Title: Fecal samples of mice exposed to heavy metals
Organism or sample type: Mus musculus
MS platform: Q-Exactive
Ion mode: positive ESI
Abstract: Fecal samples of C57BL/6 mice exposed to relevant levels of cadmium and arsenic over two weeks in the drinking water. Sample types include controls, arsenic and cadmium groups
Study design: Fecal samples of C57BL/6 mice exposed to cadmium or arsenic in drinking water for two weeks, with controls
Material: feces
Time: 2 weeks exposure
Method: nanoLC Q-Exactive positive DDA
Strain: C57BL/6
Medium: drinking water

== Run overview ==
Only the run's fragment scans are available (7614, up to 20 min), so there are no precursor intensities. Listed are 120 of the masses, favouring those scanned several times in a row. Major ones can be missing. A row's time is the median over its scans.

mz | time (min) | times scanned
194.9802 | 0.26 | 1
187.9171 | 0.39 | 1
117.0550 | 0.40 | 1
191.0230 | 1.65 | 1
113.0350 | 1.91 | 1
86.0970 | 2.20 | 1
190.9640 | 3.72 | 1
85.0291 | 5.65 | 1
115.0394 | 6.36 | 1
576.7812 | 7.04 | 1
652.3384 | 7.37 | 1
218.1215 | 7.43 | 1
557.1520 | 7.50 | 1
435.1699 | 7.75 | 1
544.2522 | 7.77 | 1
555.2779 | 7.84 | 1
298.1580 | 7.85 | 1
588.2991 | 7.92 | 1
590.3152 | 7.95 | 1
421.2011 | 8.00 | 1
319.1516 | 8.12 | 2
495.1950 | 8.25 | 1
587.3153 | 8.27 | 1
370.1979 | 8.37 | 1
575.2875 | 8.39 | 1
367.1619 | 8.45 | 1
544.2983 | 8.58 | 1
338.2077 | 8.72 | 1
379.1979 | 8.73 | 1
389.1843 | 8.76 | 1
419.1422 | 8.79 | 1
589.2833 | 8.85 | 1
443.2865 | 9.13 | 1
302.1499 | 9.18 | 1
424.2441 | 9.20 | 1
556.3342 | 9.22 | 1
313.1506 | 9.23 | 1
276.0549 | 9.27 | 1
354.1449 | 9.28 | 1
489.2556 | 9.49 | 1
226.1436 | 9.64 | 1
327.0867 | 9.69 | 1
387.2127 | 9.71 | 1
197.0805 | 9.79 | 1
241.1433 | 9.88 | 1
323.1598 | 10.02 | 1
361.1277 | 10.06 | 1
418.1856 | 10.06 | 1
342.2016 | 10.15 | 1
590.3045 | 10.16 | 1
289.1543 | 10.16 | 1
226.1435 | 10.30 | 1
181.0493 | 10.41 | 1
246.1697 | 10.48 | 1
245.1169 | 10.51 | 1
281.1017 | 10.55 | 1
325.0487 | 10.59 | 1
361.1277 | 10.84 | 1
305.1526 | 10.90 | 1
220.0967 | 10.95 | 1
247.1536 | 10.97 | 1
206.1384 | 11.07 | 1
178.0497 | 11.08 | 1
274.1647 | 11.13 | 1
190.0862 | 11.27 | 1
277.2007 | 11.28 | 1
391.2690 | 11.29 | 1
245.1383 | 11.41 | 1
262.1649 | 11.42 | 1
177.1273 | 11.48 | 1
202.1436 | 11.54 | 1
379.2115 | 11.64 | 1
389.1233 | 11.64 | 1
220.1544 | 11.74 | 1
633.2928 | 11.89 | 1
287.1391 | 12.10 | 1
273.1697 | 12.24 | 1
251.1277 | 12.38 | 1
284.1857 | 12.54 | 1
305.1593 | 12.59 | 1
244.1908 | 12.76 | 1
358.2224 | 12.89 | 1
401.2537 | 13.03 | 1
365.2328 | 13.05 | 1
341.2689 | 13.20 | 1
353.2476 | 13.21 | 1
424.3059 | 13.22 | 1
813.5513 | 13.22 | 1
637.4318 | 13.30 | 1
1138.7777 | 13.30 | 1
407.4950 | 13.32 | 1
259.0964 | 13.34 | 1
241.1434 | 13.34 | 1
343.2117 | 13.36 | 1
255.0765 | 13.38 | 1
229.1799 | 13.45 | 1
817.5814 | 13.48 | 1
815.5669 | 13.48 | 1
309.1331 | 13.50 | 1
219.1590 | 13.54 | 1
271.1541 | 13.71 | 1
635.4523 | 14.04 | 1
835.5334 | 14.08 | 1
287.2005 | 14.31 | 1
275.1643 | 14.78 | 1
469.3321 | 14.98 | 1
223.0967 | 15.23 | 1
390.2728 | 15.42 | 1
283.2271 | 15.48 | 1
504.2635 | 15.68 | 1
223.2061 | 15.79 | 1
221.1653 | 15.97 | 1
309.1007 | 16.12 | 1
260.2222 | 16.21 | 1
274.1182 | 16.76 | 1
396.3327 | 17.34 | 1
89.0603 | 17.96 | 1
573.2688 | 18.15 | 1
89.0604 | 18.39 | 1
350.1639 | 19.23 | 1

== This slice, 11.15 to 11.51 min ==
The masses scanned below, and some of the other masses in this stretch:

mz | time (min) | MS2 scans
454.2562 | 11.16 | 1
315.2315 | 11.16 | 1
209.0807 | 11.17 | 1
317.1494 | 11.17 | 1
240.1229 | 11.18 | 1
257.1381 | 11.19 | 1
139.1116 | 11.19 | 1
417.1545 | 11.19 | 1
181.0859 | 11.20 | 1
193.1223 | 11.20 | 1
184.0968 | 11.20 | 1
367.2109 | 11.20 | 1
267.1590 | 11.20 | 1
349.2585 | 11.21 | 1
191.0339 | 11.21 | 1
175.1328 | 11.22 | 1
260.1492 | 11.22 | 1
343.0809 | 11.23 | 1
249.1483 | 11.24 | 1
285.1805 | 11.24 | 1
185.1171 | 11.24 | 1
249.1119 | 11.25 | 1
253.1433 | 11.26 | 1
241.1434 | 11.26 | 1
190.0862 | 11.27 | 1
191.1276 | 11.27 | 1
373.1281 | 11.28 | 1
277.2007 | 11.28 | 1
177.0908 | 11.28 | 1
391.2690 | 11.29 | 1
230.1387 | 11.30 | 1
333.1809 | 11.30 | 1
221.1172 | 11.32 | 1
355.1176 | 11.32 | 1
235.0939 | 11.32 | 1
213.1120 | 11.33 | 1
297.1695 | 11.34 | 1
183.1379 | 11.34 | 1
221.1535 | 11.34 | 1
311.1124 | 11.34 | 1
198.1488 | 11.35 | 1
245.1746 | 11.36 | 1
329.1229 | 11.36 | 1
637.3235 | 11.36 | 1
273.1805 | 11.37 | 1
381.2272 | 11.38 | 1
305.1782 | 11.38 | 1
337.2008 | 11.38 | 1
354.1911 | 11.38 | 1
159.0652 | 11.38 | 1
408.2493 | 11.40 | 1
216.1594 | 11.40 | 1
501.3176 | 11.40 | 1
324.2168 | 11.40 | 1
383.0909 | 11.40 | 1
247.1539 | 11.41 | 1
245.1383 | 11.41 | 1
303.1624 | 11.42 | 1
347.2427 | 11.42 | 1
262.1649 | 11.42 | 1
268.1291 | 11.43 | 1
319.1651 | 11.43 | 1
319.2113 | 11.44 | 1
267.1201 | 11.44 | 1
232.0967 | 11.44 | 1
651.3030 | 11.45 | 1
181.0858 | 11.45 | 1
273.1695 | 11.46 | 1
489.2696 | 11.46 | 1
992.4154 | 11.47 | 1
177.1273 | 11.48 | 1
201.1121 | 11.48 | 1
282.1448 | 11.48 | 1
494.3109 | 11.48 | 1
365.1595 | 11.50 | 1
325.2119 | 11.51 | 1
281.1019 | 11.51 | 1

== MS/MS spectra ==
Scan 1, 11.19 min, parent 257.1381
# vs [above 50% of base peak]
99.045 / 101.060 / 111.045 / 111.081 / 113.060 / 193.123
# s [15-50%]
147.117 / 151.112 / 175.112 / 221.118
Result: Ion C13H21O5+, likely [M+H]+ of C13H20O5; structure open. Confidence 0.83.
Chance of each structure for C13H20O5 [M+H]+:
  CC1CC(C)(C2OC(=O)C(C)C(O)C2C)OC1=O, p=10%
  something else, p=90%
Peaks:
  99.045: C5H7O2+
  101.060: C5H9O2+
  111.045: C6H7O2+
  111.081: C7H11O+
  113.060: C6H9O2+
  147.117: C11H15+
  151.112: C10H15O+
  175.112: C12H15O+
  193.123: C12H17O2+
  221.118: C13H17O3+

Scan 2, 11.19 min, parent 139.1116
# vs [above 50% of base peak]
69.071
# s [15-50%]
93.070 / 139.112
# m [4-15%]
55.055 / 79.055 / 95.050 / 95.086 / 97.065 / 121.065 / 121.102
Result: Ion formula C9H15O+; adduct and structure open. Confidence 1.00.
Peaks:
  55.055: C4H7+
  69.071: C5H9+
  79.055: C6H7+
  93.070: C7H9+
  95.050: C6H7O+
  95.086: C7H11+
  97.065: C6H9O+
  121.102: C9H13+
  139.112: C9H15O+ precursor

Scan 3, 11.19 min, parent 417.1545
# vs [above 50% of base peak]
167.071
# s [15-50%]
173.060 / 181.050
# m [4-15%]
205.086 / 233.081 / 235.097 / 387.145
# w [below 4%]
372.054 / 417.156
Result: Ion formula C22H25O8+; adduct and structure open. Confidence 0.99.
Peaks:
  167.071: C9H11O3+
  173.060: C11H9O2+
  181.050: C9H9O4+
  205.086: C12H13O3+
  233.081: C13H13O4+
  235.097: C13H15O4+
  387.145: C21H23O7+
  417.156: C22H25O8+ precursor

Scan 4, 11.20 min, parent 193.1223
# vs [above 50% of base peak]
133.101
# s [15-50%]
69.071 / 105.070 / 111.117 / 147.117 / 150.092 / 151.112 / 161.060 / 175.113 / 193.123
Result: Ion formula C12H17O2+; adduct and structure open. Confidence 0.98.
Peaks:
  69.071: C5H9+
  105.070: C8H9+
  111.117: C8H15+
  133.101: C10H13+
  147.117: C11H15+
  151.112: C10H15O+
  175.113: C12H15O+
  193.123: C12H17O2+ precursor

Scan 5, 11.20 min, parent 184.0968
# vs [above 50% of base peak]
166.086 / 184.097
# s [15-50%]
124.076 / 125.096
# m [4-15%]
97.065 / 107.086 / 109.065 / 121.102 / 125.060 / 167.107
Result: Ion formula C9H14NO3+; adduct and structure open. Confidence 1.00.
Peaks:
  97.065: C6H9O+
  107.086: C8H11+
  109.065: C7H9O+
  124.076: C7H10NO+
  125.060: C7H9O2+
  125.096: C8H13O+
  166.086: C9H12NO2+
  184.097: C9H14NO3+ precursor

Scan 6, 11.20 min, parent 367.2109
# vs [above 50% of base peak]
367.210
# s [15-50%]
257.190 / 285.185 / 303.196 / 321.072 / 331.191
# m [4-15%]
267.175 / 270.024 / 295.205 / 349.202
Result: Precursor loses H2O to 349.202, 2 H2O to 331.191, CH2O2 + H2O to 303.196. No confident formula. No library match.

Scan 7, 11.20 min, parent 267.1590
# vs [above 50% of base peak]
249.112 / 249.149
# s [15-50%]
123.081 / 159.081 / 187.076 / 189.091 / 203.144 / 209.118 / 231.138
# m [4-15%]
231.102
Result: Ion formula C15H23O4+; adduct and structure open. Confidence 0.99.
Peaks:
  123.081: C8H11O+
  187.076: C12H11O2+
  189.091: C12H13O2+
  203.144: C14H19O+
  209.118: C12H17O3+
  231.138: C15H19O2+
  249.149: C15H21O3+

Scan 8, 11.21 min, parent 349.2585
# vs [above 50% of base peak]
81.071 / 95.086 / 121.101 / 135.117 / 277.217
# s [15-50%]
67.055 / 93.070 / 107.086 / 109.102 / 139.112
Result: Ion C18H37O6+, likely [M+H]+ of C18H36O6; structure open. Confidence 0.97.
Chance of each structure for C18H36O6 [M+H]+:
  9,10,12,13-Tetrahydroxyoctadecanoic acid, CCCCCC(O)C(O)CC(O)C(O)CCCCCCCC(=O)O, p=19%
  O=C(O)CCCCCCCC(O)CCC(O)C(O)CCCCCO (in silico), p=5%
  something else, p=76%
Peaks:
  67.055: C5H7+
  81.071: C6H9+
  93.070: C7H9+
  95.086: C7H11+
  107.086: C8H11+
  109.102: C8H13+
  121.101: C9H13+
  135.117: C10H15+
  139.112: C9H15O+
  277.217: C18H29O2+

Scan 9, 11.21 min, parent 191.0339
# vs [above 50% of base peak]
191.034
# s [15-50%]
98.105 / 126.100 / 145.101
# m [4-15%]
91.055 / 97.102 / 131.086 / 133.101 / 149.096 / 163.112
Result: Best ion formula, uncertain: C10H7O4+. This scan alone may not settle the call.

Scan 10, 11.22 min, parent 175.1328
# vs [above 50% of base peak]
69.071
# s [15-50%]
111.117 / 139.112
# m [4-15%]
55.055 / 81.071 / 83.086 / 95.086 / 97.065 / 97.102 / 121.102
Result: Ion C9H19O3+, likely [M+H]+ of C9H18O3; structure open. Confidence 0.95.
Chance of each structure for C9H18O3 [M+H]+:
  9-Hydroxynonanoic acid, O=C(O)CCCCCCCCO, p=11%
  Nonanoic acid, 3-hydroxy-, (S)-, CCCCCCC(O)CC(=O)O, p=4%
  something else, p=85%
Peaks:
  55.055: C4H7+
  69.071: C5H9+
  81.071: C6H9+
  83.086: C6H11+
  95.086: C7H11+
  97.065: C6H9O+
  97.102: C7H13+
  111.117: C8H15+
  121.102: C9H13+
  139.112: C9H15O+

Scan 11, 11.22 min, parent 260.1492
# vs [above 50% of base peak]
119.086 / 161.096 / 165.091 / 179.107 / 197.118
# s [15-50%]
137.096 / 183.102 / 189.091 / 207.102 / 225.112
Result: Ion formula C12H22NO5+; adduct and structure open. Confidence 1.00.
Peaks:
  119.086: C9H11+
  137.096: C9H13O+
  161.096: C11H13O+
  165.091: C10H13O2+
  179.107: C11H15O2+
  183.102: C10H15O3+
  189.091: C12H13O2+
  197.118: C11H17O3+
  207.102: C12H15O3+
  225.112: C12H17O4+

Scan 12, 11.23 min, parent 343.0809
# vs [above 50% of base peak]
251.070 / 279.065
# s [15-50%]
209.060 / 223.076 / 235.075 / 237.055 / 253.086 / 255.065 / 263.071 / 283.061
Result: Ion C18H15O7+, likely [M+H]+ of C18H14O7; structure open. Confidence 0.86.
Peaks:
  209.060: C14H9O2+
  223.076: C15H11O2+
  235.075: C16H11O2+
  237.055: C15H9O3+
  251.070: C16H11O3+
  253.086: C16H13O3+
  255.065: C15H11O4+
  263.071: C17H11O3+
  279.065: C17H11O4+
  283.061: C16H11O5+

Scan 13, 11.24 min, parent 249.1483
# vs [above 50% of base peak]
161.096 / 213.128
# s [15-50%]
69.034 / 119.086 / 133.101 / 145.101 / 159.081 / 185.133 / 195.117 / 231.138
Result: Ion formula C15H21O3+; adduct and structure open. Confidence 1.00.
Peaks:
  69.034: C4H5O+
  119.086: C9H11+
  133.101: C10H13+
  145.101: C11H13+
  159.081: C11H11O+
  161.096: C11H13O+
  185.133: C14H17+
  195.117: C15H15+
  213.128: C15H17O+
  231.138: C15H19O2+

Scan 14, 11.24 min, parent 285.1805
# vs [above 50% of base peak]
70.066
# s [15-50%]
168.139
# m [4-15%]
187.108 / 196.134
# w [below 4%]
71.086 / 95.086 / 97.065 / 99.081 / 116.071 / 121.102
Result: Ion C14H25N2O4+, likely [M+H]+ of C14H24N2O4; structure open. Confidence 0.81. Class: Carboxylic acids and derivatives.
Peaks:
  70.066: C4H8N+
  168.139: C10H18NO+
  187.108: C8H15N2O3+
  196.134: C11H18NO2+

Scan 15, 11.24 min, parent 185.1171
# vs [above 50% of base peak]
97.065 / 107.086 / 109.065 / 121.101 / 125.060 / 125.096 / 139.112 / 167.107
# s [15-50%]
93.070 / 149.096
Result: Level 3: related to the [M+H-H2O]+ ion of 3-hydroxy-4-decenoic acid, CCCCCC=CC(O)CC(=O)O, with +O (+15.9949 Da). Ion formula C10H17O3+. The scaffold is a hypothesis.
Peaks:
  93.070: C7H9+
  97.065: C6H9O+
  107.086: C8H11+
  109.065: C7H9O+
  125.060: C7H9O2+
  125.096: C8H13O+
  139.112: C9H15O+
  149.096: C10H13O+
  167.107: C10H15O2+

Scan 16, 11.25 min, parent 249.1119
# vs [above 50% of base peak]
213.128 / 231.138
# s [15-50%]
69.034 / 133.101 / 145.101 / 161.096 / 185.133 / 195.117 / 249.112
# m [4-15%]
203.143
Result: Best ion formula, uncertain: C14H17O4+. This scan alone may not settle the call.

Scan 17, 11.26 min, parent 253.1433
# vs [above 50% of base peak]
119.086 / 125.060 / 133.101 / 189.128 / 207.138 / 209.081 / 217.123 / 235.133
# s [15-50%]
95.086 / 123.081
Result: Ion formula C14H21O4+; adduct and structure open. Confidence 0.99.
Peaks:
  95.086: C7H11+
  119.086: C9H11+
  123.081: C8H11O+
  125.060: C7H9O2+
  133.101: C10H13+
  189.128: C13H17O+
  207.138: C13H19O2+
  209.081: C11H13O4+
  217.123: C14H17O2+
  235.133: C14H19O3+

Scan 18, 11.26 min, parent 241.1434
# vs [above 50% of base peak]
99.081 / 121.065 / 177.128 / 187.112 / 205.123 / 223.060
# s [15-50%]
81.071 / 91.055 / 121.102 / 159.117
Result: Precursor loses 2 H2O to 205.123, 3 H2O to 187.112, CH2O2 + H2O to 177.128. Small ions: 121.102 C9H13+, 99.081 C6H11O+, 91.055 C7H7+, 81.071 C6H9+. Possible markers: 91.055 (benzyl or tropylium). No confident formula. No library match.

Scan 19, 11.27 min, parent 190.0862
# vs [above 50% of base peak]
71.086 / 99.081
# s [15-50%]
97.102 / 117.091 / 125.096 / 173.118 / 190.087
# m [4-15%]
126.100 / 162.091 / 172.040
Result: Ion formula C11H12NO2+; adduct and structure open. This scan alone may not settle the call.

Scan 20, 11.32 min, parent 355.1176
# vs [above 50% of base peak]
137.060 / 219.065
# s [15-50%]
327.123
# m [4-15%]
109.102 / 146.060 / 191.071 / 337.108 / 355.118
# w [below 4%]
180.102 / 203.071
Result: Ion formula C20H19O6+; adduct and structure open. Confidence 0.99.
Peaks:
  109.102: C8H13+
  137.060: C8H9O2+
  191.071: C11H11O3+
  219.065: C12H11O4+
  327.123: C19H19O5+
  337.108: C20H17O5+
  355.118: C20H19O6+ precursor

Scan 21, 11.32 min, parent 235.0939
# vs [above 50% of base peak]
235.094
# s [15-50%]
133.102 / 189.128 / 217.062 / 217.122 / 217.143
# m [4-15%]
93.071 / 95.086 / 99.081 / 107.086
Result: Ion C11H16NaO4+, likely [M+Na]+ of C11H16O4; structure open. Another ion of the same compound would help confirm this. Confidence 0.71.
Peaks:
  93.071: C7H9+
  95.086: C7H11+
  99.081: C6H11O+
  107.086: C8H11+
  133.102: C10H13+
  235.094: C11H16NaO4+ precursor

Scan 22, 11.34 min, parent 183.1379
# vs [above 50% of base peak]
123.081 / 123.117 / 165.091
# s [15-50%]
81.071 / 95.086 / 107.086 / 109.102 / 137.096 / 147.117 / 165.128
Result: Ion C11H19O2+, likely [M+H]+ of C11H18O2; structure open. Confidence 0.95.
Peaks:
  81.071: C6H9+
  95.086: C7H11+
  107.086: C8H11+
  109.102: C8H13+
  123.081: C8H11O+
  123.117: C9H15+
  137.096: C9H13O+
  147.117: C11H15+
  165.128: C11H17O+

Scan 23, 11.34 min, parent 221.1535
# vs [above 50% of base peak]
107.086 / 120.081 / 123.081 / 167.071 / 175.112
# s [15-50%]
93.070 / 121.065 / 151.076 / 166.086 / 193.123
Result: Precursor loses C2H4 to 193.123, C2H6O to 175.112. Small ions: 107.086 C8H11+, 93.070 C7H9+. No confident formula. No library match.

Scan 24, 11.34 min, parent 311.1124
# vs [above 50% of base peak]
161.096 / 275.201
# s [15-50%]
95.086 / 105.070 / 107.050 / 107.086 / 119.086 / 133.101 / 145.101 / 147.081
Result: Best ion formula, uncertain: C15H19O7+. Confidence 0.76.
Peaks:
  95.086: C7H11+
  105.070: C8H9+
  107.050: C7H7O+
  107.086: C8H11+
  119.086: C9H11+
  133.101: C10H13+
  145.101: C11H13+
  147.081: C10H11O+
  161.096: C11H13O+

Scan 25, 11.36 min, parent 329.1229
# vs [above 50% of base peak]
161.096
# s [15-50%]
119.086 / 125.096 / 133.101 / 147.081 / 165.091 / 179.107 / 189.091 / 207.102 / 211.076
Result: Best ion formula, uncertain: C15H21O8+. Confidence 0.63.
Peaks:
  119.086: C9H11+
  125.096: C8H13O+
  133.101: C10H13+
  147.081: C10H11O+
  161.096: C11H13O+
  165.091: C10H13O2+
  179.107: C11H15O2+
  189.091: C12H13O2+
  207.102: C12H15O3+
  211.076: C14H11O2+

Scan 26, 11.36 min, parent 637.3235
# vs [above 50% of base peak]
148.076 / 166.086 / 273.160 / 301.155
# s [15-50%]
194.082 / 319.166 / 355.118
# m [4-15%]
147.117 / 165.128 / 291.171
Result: Best ion formula, uncertain: C34H45N4O8+. Confidence 0.51.
Peaks:
  147.117: C11H15+
  148.076: C9H10NO+
  165.128: C11H17O+
  166.086: C9H12NO2+
  194.082: C10H12NO3+
  273.160: C16H21N2O2+
  291.171: C16H23N2O3+
  301.155: C17H21N2O3+
  319.166: C17H23N2O4+
  355.118: C20H19O6+

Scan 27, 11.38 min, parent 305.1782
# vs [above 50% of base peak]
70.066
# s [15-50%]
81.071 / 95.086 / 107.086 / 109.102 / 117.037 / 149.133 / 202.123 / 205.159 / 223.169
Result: Small ions: 149.133 C11H17+, 109.102 C8H13+, 107.086 C8H11+, 95.086 C7H11+, 81.071 C6H9+, 70.066 C4H8N+. Possible markers: 70.066 (proline immonium). Tentative formulas, best first: C18H26ClN2+, score 0.12. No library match.

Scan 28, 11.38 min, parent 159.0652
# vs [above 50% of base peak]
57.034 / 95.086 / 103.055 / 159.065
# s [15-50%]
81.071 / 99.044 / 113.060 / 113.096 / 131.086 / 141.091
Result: Ion C7H11O4+, likely [M+H]+ of C7H10O4; structure open. Confidence 0.80.
Peaks:
  57.034: C3H5O+
  81.071: C6H9+
  99.044: C5H7O2+
  113.060: C6H9O2+
  159.065: C7H11O4+ precursor

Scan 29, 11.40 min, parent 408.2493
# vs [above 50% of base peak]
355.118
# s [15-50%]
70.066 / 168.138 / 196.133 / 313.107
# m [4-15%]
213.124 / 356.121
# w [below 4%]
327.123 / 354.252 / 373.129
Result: Ion C21H34N3O5+, likely [M+H]+ of C21H33N3O5; structure open. Confidence 0.92.
Chance of each structure for C21H33N3O5 [M+H]+:
  CC(C)CCC(=O)N1CCCC1C(=O)N1CCCC1C(=O)N1CCCC1C(=O)O (in silico), p=20%
  something else, p=80%
Peaks:
  70.066: C4H8N+
  168.138: C10H18NO+
  196.133: C11H18NO2+
  213.124: C10H17N2O3+

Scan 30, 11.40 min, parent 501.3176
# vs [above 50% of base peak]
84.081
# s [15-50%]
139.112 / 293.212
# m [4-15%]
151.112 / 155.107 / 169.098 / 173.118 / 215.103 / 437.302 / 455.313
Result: Tentative formulas, best first: C25H45N2O8+, score 0.86. Top candidate: [M+H]+ of C25H44N2O8. Under C25H45N2O8+: assigned product ions: 455.313 C24H43N2O6+, 437.302 C24H41N2O5+, 293.212 C18H29O3+, 215.103 C9H15N2O4+, 173.118 C9H17O3+, 169.098 C8H13N2O2+, 155.107 C9H15O2+, 151.112 C10H15O+, 139.112 C9H15O+, 84.081 C5H10N+. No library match.

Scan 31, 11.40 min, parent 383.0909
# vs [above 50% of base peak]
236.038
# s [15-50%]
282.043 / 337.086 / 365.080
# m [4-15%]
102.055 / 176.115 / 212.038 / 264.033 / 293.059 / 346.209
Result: Ion C16H19N2O7S+, likely [M+H]+ of C16H18N2O7S; structure open. Confidence 0.81.
Peaks:
  102.055: C4H8NO2+
  212.038: C9H10NO3S+
  236.038: C11H10NO3S+
  264.033: C12H10NO4S+
  282.043: C12H12NO5S+
  293.059: C13H13N2O4S+
  337.086: C15H17N2O5S+
  365.080: C16H17N2O6S+

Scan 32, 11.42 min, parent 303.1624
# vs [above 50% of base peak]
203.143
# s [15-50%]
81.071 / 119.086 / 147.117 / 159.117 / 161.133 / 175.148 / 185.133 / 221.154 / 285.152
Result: Precursor loses H2O to 285.152. Tentative formulas, best first: C15H27O4S+, score 0.85; C18H24ClN2+, score 0.15. Top candidate: [M+H]+ of C15H26O4S. Under C15H27O4S+: assigned product ions: 285.152 C15H25O3S+, 221.154 C14H21O2+, 203.143 C14H19O+, 185.133 C14H17+, 175.148 C13H19+, 161.133 C12H17+, 159.117 C12H15+, 147.117 C11H15+, 119.086 C9H11+, 81.071 C6H9+. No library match.

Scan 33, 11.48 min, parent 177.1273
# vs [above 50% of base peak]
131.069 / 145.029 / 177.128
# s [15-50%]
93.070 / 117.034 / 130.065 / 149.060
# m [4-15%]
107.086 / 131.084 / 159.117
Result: Ion formula C12H17O+; adduct and structure open. Much of the strong signal is not assigned to this ion.

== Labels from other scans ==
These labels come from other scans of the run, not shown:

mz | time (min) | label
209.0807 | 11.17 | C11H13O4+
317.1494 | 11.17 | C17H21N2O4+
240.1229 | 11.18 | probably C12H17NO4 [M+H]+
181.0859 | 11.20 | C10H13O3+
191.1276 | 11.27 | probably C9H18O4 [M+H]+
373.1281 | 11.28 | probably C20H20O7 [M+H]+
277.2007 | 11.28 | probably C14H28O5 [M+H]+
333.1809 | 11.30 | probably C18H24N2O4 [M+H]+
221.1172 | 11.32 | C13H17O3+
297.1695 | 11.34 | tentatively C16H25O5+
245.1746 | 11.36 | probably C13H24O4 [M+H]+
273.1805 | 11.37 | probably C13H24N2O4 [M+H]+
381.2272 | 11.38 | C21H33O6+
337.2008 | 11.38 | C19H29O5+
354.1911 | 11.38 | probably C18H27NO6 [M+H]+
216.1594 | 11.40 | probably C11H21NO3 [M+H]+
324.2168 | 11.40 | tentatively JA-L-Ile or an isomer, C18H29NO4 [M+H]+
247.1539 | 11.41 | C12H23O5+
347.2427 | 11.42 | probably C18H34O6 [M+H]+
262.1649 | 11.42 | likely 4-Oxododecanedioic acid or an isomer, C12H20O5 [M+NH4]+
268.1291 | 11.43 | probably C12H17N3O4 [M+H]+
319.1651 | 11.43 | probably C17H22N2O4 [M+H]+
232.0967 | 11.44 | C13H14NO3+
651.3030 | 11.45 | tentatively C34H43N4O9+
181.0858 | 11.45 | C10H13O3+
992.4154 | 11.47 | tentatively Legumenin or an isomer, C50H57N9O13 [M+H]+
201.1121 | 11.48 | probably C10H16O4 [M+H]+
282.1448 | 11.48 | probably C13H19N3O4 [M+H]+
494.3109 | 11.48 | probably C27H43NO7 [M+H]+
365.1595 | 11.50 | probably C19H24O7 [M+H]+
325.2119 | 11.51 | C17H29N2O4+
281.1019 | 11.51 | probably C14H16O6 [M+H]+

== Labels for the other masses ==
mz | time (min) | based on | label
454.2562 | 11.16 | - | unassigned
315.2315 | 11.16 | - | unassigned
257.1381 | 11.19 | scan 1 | probably C13H20O5 [M+H]+
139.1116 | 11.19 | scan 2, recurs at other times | C9H15O+ (perhaps background, or a peak's tail)
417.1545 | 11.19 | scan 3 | C22H25O8+
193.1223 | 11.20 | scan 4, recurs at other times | C12H17O2+ (perhaps background, or a peak's tail)
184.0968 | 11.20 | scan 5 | C9H14NO3+
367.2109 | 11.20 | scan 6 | unassigned
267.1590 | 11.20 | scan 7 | C15H23O4+
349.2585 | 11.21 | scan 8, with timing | probably [2M+H]+ of the molecule that gives 175.1328 (C9H18O3)
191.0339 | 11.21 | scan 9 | tentatively C10H7O4+
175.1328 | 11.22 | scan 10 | probably C9H18O3 [M+H]+
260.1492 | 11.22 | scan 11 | C12H22NO5+
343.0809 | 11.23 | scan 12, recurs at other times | probably C18H14O7 [M+H]+ (perhaps background, or a peak's tail)
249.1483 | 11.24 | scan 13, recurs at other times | C15H21O3+ (perhaps background, or a peak's tail)
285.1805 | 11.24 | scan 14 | probably C14H24N2O4 [M+H]+
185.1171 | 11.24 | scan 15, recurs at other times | C10H17O3+ (perhaps background, or a peak's tail)
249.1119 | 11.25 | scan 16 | tentatively C14H17O4+
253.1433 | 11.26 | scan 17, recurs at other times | C14H21O4+ (perhaps background, or a peak's tail)
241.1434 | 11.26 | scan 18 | unassigned
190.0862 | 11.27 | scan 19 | probably C11H12NO2+
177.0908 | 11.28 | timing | probably [M+H-2H2O]+ of the molecule that gives 235.0939 (C11H16O4)
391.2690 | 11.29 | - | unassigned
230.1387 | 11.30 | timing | probably [M+NH4]+ of the molecule that gives 235.0939 (C11H16O4)
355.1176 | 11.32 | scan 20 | C20H19O6+
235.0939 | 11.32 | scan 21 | probably C11H16O4 [M+Na]+
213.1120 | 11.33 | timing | probably [M+H]+ of the molecule that gives 235.0939 (C11H16O4)
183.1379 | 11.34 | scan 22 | probably C11H18O2 [M+H]+
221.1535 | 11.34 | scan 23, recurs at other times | unassigned (perhaps background, or a peak's tail)
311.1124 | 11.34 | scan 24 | tentatively C15H19O7+
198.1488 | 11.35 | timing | probably [M+H-H2O]+ of the molecule that gives 216.1594 (C11H21NO3)
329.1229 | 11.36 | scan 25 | tentatively C15H21O8+
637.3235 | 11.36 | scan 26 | tentatively C34H45N4O8+
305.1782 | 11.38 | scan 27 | unassigned
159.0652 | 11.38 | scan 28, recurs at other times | probably C7H10O4 [M+H]+ (perhaps background, or a peak's tail)
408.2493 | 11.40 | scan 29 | probably C21H33N3O5 [M+H]+
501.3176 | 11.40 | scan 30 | unassigned
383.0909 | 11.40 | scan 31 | probably C16H18N2O7S [M+H]+
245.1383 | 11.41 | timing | probably [M+H]+ of the molecule that gives 262.1649 (likely 4-Oxododecanedioic acid or an isomer)
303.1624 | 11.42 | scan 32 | unassigned
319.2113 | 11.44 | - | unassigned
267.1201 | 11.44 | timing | probably [M+Na]+ of the molecule that gives 262.1649 (likely 4-Oxododecanedioic acid or an isomer)
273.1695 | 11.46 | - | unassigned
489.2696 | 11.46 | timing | probably [2M+H]+ of the molecule that gives 262.1649 (likely 4-Oxododecanedioic acid or an isomer)
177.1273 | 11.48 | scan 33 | probably C12H17O+ (the spectrum may be mixed)

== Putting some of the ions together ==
- At 11.22 min, 2 masses probably come from one molecule, C9H18O3: 175.1328 [M+H]+ and 349.2585 [2M+H]+.
- At 11.32 min, 4 masses probably come from one molecule, C11H16O4: 235.0939 [M+Na]+, 213.1120 [M+H]+, 230.1387 [M+NH4]+ and 177.0908 [M+H-2H2O]+.
- At 11.40 min, 2 masses probably come from one molecule, C11H21NO3: 216.1594 [M+H]+ and 198.1488 [M+H-H2O]+.
- At 11.42 min, 4 masses probably come from one molecule, likely 4-Oxododecanedioic acid or an isomer (C12H20O5): 262.1649 [M+NH4]+, 245.1383 [M+H]+, 267.1201 [M+Na]+ and 489.2696 [2M+H]+.